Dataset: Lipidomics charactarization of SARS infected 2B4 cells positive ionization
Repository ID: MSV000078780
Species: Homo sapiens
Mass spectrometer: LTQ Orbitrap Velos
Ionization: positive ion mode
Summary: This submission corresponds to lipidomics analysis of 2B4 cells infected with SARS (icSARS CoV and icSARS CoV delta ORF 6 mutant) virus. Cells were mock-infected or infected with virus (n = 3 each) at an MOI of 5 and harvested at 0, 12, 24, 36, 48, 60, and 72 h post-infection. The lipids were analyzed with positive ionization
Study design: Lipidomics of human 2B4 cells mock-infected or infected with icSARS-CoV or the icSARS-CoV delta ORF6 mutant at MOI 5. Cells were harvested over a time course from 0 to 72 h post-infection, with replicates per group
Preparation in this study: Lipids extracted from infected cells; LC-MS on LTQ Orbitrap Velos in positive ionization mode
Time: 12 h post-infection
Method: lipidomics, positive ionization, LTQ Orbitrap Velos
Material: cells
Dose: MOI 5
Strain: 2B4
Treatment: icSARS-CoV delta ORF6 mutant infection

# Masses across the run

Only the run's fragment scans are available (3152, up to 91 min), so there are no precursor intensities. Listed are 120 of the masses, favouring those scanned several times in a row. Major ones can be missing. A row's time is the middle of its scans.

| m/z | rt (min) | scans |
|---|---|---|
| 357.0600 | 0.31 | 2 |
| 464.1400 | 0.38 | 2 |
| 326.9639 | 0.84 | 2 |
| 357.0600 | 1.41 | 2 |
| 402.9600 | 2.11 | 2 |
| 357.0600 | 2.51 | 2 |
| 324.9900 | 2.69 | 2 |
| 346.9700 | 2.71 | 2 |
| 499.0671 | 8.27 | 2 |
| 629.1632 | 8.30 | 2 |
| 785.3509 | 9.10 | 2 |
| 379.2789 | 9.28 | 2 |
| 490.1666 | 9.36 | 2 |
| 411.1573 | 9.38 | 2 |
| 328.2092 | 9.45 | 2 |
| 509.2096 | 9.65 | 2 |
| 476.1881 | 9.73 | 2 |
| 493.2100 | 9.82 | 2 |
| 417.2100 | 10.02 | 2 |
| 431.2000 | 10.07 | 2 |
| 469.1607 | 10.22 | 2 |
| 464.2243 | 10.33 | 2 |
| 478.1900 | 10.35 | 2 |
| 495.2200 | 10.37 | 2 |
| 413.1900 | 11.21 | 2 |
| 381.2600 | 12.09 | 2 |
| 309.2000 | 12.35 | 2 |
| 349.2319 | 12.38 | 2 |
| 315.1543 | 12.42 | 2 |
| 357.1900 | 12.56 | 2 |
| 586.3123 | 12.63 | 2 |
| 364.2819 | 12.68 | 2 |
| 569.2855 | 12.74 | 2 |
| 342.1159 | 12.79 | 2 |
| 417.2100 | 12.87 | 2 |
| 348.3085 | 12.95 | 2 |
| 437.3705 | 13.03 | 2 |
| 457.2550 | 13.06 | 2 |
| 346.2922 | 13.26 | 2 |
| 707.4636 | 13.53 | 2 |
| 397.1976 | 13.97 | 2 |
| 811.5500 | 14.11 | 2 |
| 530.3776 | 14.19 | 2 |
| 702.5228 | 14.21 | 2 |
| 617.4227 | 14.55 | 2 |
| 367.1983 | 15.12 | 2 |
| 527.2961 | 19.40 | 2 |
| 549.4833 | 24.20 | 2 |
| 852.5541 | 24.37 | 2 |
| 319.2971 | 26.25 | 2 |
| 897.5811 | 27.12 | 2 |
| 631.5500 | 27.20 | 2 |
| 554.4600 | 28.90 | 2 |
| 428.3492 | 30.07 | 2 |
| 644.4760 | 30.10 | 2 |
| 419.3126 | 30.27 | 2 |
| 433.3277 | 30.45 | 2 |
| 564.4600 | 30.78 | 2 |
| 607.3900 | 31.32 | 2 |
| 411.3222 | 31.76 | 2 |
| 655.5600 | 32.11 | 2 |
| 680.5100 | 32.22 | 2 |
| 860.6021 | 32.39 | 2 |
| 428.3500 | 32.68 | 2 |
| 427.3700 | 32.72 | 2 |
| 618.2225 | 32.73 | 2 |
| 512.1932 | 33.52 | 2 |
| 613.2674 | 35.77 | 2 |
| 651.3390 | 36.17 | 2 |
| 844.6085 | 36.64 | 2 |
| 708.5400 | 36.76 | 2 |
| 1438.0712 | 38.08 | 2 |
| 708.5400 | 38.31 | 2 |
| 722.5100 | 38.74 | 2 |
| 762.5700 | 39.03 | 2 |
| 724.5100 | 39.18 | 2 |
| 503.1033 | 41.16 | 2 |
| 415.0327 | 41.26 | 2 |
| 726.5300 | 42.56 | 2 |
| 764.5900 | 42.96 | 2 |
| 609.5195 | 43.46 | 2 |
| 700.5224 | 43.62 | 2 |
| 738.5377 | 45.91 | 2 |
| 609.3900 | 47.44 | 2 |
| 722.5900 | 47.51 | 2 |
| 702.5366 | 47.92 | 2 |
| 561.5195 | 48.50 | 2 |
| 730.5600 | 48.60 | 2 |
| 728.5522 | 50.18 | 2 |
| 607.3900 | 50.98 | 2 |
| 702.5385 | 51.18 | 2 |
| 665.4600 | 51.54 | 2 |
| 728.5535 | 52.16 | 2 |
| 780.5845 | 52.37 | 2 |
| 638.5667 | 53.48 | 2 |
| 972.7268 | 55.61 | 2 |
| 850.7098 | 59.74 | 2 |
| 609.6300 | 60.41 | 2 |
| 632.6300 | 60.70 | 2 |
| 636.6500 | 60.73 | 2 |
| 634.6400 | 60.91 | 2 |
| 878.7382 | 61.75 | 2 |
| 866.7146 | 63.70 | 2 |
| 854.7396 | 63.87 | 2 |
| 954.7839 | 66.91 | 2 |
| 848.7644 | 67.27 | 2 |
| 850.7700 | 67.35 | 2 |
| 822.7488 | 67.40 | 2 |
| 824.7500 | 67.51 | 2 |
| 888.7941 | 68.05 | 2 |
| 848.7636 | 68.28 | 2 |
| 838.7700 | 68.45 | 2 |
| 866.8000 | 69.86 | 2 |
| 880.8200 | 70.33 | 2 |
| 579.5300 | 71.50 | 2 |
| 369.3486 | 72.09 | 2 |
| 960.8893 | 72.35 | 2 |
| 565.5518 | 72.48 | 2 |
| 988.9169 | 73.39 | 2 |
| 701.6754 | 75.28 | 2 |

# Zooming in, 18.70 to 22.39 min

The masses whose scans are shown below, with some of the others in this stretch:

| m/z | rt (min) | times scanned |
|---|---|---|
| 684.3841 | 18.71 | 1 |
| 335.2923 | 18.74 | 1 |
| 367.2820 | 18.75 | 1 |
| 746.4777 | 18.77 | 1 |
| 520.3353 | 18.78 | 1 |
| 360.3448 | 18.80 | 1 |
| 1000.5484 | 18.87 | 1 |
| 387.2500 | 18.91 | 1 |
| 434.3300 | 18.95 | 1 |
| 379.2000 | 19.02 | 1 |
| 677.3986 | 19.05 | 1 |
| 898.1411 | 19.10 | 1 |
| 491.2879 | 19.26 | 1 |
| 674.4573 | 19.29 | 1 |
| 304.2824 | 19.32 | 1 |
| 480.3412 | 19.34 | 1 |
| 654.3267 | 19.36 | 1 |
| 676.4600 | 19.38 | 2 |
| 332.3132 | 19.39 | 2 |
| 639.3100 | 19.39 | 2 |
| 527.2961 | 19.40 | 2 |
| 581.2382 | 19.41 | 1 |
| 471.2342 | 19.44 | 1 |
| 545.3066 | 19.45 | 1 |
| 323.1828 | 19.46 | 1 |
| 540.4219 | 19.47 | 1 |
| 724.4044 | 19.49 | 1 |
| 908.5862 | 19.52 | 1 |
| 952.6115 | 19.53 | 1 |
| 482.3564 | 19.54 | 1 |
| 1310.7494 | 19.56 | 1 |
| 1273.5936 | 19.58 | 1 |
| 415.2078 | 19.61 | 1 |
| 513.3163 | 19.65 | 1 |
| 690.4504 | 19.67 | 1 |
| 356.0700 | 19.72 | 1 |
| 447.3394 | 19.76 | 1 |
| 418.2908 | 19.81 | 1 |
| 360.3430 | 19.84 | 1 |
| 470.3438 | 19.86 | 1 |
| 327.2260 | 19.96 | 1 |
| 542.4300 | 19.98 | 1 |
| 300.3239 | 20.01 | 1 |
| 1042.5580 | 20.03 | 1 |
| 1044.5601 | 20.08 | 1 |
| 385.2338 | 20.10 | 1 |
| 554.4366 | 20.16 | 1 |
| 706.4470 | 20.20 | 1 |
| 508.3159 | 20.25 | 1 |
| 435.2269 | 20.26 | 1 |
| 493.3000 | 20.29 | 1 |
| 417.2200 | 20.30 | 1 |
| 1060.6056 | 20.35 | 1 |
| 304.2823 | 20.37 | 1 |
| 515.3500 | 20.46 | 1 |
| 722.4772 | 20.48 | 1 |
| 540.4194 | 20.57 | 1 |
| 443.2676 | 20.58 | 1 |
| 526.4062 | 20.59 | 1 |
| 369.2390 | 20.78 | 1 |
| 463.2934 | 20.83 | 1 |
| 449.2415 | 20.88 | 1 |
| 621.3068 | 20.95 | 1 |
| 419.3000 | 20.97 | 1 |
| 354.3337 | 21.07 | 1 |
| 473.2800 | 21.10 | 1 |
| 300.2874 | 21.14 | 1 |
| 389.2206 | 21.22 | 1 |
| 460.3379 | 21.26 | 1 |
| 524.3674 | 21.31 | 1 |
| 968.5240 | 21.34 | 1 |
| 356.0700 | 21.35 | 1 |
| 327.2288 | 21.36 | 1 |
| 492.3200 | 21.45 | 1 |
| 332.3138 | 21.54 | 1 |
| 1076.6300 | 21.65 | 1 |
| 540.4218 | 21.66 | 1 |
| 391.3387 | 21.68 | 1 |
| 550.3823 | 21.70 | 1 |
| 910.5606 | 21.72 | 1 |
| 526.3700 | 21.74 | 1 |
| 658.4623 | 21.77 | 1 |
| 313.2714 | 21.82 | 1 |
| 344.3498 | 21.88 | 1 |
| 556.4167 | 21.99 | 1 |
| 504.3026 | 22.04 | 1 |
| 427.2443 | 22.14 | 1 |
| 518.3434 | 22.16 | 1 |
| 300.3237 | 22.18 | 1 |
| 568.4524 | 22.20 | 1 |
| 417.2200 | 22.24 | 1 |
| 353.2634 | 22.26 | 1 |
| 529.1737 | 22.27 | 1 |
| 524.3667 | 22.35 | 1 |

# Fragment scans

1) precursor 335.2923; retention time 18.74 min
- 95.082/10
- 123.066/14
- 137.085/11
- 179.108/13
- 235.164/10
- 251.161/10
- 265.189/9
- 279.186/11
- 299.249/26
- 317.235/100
The ion is C22H39O2+. This scan alone may not settle the call. Some main peaks are unassigned, so the spectrum may be mixed.

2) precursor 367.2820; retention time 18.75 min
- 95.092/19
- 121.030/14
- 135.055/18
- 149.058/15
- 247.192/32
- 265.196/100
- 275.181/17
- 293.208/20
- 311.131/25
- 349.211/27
Best ion formula, uncertain: C22H39O4+.

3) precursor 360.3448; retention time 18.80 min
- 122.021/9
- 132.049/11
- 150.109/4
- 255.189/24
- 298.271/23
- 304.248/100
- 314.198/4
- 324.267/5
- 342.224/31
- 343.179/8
Best ion formula, uncertain: C21H46NO3+.

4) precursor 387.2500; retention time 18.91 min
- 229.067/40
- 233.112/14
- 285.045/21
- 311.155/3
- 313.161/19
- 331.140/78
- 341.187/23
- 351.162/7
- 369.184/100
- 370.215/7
Best ion formula, uncertain: C24H35O4+. This scan alone may not settle the call. Some main peaks are unassigned, so the spectrum may be mixed.

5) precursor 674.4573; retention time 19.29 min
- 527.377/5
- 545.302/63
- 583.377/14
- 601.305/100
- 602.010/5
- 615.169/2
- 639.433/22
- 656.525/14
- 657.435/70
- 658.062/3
Best ion formula, uncertain: C39H64NO8+. This scan alone may not settle the call. Some main peaks are unassigned, so the spectrum may be mixed.

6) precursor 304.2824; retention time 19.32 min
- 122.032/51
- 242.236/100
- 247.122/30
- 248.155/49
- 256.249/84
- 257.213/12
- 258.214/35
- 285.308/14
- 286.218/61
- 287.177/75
The ion is C17H38NO3+. This scan alone may not settle the call. Some main peaks are unassigned, so the spectrum may be mixed.

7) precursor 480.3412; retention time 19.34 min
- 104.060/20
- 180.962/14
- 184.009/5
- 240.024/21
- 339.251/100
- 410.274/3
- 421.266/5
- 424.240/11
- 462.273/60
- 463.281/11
The ion is C24H51NO6P+. This scan alone may not settle the call.

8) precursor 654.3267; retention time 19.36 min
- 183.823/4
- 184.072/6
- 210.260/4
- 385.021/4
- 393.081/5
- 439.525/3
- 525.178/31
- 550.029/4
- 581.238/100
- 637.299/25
Best ion formula, uncertain: C33H54NO8P2+. Confidence 0.58.
Ranked candidates for C33H50O8P2 [M+NH4]+:
  CC(C)(C)c1ccc(OP2(=O)OCC3(CO2)COP(=O)(Oc2ccc(C(C)(C)C)cc2C(C)(C)C)OC3)c(C(C)(C)C)c1 33%
  other 67%
Assigned peaks:
  637.299: C33H51O8P2+ (loss of NH3)
  581.238: C29H43O8P2+ (loss of C4H11N)
  525.178: C25H35O8P2+
  385.021: C15H15O8P2+
  184.072: C5H15NO4P+

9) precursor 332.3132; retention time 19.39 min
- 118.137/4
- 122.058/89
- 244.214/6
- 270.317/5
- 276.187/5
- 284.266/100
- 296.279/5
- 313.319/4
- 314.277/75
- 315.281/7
Best ion formula, uncertain: C19H42NO3+. This scan alone may not settle the call.

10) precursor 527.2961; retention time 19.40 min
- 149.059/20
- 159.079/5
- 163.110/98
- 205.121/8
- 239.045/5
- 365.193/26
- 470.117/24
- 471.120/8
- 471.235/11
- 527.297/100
Likely formula C31H42O7 ([M+H]+, ion C31H43O7+). Confidence 0.84.
Ranked candidates:
  CC(C)(C)c1cc(CCC(=O)OCC2(COC(=O)CCc3ccc(O)c(C(C)(C)C)c3)COC2)ccc1O as [M+H]+ (in silico) 17%
  CC(C)(C)c1cc(CCC(=O)OCC(CO)(CO)COC(=O)CCc2ccc(O)c(C(C)(C)C)c2)ccc1O as [M+H-H2O]+ 10%
  other 73%
Assigned peaks:
  527.297: precursor
  471.235: C27H35O7+ (loss of C4H8)
  365.193: C20H29O6+
  205.121: C13H17O2+
  163.110: C11H15O+
  159.079: C11H11O+
  149.059: C9H9O2+

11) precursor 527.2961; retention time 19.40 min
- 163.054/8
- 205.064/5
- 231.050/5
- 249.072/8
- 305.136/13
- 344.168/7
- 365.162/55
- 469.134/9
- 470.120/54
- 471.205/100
Best ion formula, uncertain: C31H43O7+. This scan alone may not settle the call.

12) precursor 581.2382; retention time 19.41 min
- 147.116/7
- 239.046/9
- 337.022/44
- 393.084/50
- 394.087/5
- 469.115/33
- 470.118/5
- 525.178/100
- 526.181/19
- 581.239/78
Precursor loses C4H8 to 525.178. Small ions: 147.116 C11H15+. Candidate ion formulas, none certain: C23H42NaO15+ 0.09.

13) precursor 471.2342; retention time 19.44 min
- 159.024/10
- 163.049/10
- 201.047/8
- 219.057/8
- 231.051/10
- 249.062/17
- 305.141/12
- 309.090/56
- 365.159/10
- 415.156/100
The ion is C27H35O7+. This scan alone may not settle the call. Some main peaks are unassigned, so the spectrum may be mixed.

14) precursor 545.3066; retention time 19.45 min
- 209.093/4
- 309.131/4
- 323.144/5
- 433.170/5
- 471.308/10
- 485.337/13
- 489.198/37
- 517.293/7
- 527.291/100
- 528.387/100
Best ion formula, uncertain: C31H45O8+. This ion alone may not settle the call. Some main peaks are unassigned, so the spectrum may be mixed.

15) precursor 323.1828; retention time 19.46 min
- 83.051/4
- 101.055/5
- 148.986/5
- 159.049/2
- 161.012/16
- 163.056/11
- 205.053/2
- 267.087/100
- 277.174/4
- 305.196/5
Best ion formula, uncertain: C18H27O5+. This scan alone may not settle the call. Some main peaks are unassigned, so the spectrum may be mixed.

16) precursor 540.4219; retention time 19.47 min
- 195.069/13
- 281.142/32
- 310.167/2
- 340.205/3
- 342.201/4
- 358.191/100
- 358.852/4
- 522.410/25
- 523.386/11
Best ion formula, uncertain: C31H58NO6+. This scan alone may not settle the call.

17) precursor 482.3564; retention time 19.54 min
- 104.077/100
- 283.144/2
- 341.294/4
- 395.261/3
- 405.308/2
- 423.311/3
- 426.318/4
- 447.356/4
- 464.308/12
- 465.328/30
The ion is C24H53NO6P+. This scan alone may not settle the call. Some main peaks are unassigned, so the spectrum may be mixed.

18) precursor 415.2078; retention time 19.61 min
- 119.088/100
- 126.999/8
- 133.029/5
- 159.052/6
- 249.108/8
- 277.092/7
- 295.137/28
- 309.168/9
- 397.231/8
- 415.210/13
Best ion formula, uncertain: C24H31O6+. This scan alone may not settle the call. Some main peaks are unassigned, so the spectrum may be mixed.

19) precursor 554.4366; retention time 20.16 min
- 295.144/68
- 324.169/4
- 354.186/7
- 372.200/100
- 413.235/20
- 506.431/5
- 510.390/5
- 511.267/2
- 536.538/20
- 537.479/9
The ion is C32H60NO6+. This scan alone may not settle the call.

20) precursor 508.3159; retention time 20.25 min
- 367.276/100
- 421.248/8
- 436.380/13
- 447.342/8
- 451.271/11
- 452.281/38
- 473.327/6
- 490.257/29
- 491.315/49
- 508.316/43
Candidate ion formulas, none certain: C27H46N3O4S+ 0.12.

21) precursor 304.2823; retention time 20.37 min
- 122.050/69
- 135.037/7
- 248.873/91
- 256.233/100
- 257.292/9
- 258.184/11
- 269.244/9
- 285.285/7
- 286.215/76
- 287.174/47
Best ion formula, uncertain: C17H38NO3+. This scan alone may not settle the call. Some main peaks are unassigned, so the spectrum may be mixed.

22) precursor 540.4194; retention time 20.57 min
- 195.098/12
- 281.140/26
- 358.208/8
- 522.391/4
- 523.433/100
Best ion formula, uncertain: C31H58NO6+. This scan alone may not settle the call. Some main peaks are unassigned, so the spectrum may be mixed.

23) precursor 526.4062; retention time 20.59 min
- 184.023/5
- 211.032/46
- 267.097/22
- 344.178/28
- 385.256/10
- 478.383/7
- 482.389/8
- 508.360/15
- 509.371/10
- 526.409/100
Best ion formula, uncertain: C30H56NO6+. This scan alone may not settle the call. Some main peaks are unassigned, so the spectrum may be mixed.

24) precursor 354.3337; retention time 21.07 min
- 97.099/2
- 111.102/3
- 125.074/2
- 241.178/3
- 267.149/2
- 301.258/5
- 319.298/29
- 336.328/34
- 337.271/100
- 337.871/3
Best ion formula, uncertain: C22H44NO2+. Some main peaks are unassigned, so the spectrum may be mixed.

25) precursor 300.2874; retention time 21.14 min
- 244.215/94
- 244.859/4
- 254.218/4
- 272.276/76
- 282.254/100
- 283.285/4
Best ion formula, uncertain: C18H38NO2+.

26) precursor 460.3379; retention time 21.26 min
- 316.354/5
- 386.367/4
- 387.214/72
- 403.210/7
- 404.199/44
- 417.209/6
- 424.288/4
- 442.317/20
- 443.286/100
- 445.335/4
Best ion formula, uncertain: C28H46NO4+. This scan alone may not settle the call. Some main peaks are unassigned, so the spectrum may be mixed.

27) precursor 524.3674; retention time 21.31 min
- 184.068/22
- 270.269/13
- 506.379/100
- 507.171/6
Best ion formula, uncertain: C26H55NO7P+. This scan alone may not settle the call. Some main peaks are unassigned, so the spectrum may be mixed.

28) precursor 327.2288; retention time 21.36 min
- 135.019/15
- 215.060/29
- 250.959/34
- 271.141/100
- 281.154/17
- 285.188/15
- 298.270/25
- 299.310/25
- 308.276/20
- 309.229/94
The ion is C22H31O2+. This scan alone may not settle the call. Some main peaks are unassigned, so the spectrum may be mixed.

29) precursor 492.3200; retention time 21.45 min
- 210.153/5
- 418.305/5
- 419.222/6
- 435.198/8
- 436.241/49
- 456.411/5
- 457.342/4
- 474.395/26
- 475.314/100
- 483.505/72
Best ion formula, uncertain: C28H47NO4P+. This ion alone may not settle the call. Some main peaks are unassigned, so the spectrum may be mixed.

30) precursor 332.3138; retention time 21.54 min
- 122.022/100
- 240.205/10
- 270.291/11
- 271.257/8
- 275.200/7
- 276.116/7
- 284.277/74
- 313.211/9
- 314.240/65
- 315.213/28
The ion is C19H42NO3+. This scan alone may not settle the call.

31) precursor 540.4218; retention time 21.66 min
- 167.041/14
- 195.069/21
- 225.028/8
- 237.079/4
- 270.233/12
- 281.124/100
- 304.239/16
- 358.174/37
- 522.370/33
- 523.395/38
Best ion formula, uncertain: C31H58NO6+.

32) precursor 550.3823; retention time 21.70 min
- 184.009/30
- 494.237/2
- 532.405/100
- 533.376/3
Best ion formula, uncertain: C28H57NO7P+. This scan alone may not settle the call. Some main peaks are unassigned, so the spectrum may be mixed.

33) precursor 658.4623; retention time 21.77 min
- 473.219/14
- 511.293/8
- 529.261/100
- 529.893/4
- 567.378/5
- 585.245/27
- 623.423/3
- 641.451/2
The ion is C39H64NO7+. This scan alone may not settle the call. Some main peaks are unassigned, so the spectrum may be mixed.

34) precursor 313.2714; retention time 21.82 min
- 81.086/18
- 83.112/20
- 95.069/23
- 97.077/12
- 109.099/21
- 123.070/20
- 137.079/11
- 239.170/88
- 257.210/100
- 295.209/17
Best ion formula, uncertain: C19H37O3+. Some main peaks are unassigned, so the spectrum may be mixed.

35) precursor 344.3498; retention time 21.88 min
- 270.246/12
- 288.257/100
Best ion formula, uncertain: C21H46NO2+. Some main peaks are unassigned, so the spectrum may be mixed.

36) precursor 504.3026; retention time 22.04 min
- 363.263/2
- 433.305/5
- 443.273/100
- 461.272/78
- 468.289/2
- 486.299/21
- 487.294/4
The ion is C23H48NNaO7P+. Confidence 0.97. Likely class: Glycerophospholipids. This scan alone may not settle the call.
Assigned peaks:
  433.305: C23H46O5P+ (loss of H2NNaO2)

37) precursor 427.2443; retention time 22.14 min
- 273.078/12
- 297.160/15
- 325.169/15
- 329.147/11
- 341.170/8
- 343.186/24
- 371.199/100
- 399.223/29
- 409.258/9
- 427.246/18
The ion is C26H35O5+. This scan alone may not settle the call.

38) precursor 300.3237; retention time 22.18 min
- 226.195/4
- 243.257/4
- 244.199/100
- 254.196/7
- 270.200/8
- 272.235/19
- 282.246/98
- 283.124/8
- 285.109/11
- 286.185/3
The ion is C19H42NO+. This scan alone may not settle the call.

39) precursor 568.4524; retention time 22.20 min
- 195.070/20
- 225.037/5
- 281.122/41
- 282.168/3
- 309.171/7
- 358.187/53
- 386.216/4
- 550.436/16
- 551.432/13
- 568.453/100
Best ion formula, uncertain: C33H62NO6+. This scan alone may not settle the call.

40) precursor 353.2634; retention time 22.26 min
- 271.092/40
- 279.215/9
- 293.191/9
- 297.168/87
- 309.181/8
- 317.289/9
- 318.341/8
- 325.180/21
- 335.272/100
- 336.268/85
Best ion formula, uncertain: C19H38NaO4+. This ion alone may not settle the call. Some main peaks are unassigned, so the spectrum may be mixed.

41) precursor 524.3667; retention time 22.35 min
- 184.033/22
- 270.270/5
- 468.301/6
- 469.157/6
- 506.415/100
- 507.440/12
The ion is C26H55NO7P+. This scan alone may not settle the call. Some main peaks are unassigned, so the spectrum may be mixed.

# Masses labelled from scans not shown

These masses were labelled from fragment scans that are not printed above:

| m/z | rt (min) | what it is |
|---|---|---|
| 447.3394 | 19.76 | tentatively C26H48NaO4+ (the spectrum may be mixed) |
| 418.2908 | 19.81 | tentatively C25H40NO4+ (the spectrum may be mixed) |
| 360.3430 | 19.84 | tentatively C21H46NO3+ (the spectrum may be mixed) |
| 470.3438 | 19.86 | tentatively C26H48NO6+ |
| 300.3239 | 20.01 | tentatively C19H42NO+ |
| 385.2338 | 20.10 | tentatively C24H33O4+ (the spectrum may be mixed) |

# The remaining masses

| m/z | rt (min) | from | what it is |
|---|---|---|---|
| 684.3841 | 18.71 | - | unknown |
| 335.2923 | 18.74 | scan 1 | probably C22H39O2+ (the spectrum may be mixed) |
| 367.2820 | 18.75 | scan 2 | tentatively C22H39O4+ |
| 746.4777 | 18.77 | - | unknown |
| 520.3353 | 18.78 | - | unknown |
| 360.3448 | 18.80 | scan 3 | tentatively C21H46NO3+ |
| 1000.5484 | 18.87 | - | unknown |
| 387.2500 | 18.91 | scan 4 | tentatively C24H35O4+ (the spectrum may be mixed) |
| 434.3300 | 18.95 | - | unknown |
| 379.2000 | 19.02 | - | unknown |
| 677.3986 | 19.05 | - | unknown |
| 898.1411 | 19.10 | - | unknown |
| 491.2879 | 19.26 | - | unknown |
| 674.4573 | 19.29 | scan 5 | tentatively C39H64NO8+ (the spectrum may be mixed) |
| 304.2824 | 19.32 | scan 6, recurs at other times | probably C17H38NO3+ (the spectrum may be mixed) (perhaps background, or a peak's tail) |
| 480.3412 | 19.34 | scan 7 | probably C24H51NO6P+ |
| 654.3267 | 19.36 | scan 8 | tentatively C33H54NO8P2+ |
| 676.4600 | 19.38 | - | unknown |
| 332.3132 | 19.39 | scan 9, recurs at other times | tentatively C19H42NO3+ (perhaps background, or a peak's tail) |
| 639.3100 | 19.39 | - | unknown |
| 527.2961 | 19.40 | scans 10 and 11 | probably C31H42O7 [M+H]+ |
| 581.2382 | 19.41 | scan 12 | unknown |
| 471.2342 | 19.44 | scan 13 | probably C27H35O7+ (the spectrum may be mixed) |
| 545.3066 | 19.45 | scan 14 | tentatively C31H45O8+ (the spectrum may be mixed) |
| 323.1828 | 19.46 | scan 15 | tentatively C18H27O5+ (the spectrum may be mixed) |
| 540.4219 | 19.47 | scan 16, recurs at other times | tentatively C31H58NO6+ (perhaps background, or a peak's tail) |
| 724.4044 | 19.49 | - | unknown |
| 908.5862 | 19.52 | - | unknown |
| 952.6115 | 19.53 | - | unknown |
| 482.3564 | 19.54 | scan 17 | probably C24H53NO6P+ (the spectrum may be mixed) |
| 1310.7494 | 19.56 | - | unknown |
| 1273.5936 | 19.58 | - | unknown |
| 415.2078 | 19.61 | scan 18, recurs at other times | tentatively C24H31O6+ (the spectrum may be mixed) (perhaps background, or a peak's tail) |
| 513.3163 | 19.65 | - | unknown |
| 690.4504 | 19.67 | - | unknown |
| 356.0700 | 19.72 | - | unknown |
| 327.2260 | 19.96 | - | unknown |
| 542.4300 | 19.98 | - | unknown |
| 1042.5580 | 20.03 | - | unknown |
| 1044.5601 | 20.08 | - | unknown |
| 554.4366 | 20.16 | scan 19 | probably C32H60NO6+ |
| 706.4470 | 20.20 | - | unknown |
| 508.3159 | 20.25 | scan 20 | unknown |
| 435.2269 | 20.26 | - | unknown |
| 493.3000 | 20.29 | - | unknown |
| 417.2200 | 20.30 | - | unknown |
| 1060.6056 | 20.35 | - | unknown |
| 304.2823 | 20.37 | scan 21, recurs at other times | tentatively C17H38NO3+ (the spectrum may be mixed) (perhaps background, or a peak's tail) |
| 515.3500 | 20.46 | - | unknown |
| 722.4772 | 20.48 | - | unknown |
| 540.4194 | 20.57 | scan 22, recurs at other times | tentatively C31H58NO6+ (the spectrum may be mixed) (perhaps background, or a peak's tail) |
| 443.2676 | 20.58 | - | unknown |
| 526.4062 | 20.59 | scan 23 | tentatively C30H56NO6+ (the spectrum may be mixed) |
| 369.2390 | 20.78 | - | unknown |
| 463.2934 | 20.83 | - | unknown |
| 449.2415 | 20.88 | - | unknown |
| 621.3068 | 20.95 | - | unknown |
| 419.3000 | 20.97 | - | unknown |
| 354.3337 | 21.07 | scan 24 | tentatively C22H44NO2+ (the spectrum may be mixed) |
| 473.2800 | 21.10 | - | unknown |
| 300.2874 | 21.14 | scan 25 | tentatively C18H38NO2+ |
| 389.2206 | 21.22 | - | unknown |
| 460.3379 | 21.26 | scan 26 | tentatively C28H46NO4+ (the spectrum may be mixed) |
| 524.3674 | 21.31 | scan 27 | tentatively C26H55NO7P+ (the spectrum may be mixed) |
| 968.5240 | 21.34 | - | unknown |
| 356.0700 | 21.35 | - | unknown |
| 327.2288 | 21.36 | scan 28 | probably C22H31O2+ (the spectrum may be mixed) |
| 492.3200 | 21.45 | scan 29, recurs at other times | tentatively C28H47NO4P+ (the spectrum may be mixed) (perhaps background, or a peak's tail) |
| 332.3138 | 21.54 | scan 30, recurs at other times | probably C19H42NO3+ (perhaps background, or a peak's tail) |
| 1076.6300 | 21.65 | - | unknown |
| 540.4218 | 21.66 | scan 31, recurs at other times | tentatively C31H58NO6+ (perhaps background, or a peak's tail) |
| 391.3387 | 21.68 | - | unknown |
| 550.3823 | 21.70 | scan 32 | tentatively C28H57NO7P+ (the spectrum may be mixed) |
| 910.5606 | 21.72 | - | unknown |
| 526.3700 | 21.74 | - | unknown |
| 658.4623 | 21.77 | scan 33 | probably C39H64NO7+ (the spectrum may be mixed) |
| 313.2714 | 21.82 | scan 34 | tentatively C19H37O3+ (the spectrum may be mixed) |
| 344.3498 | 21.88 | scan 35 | tentatively C21H46NO2+ (the spectrum may be mixed) |
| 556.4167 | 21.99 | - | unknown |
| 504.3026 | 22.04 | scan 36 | probably C23H48NNaO7P+ |
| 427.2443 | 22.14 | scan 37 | probably C26H35O5+ |
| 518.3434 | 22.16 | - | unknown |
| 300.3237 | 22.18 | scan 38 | probably C19H42NO+ |
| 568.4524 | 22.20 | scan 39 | tentatively C33H62NO6+ |
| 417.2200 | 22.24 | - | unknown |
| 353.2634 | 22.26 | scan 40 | tentatively C19H38NaO4+ (the spectrum may be mixed) |
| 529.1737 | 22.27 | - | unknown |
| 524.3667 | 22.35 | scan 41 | probably C26H55NO7P+ (the spectrum may be mixed) |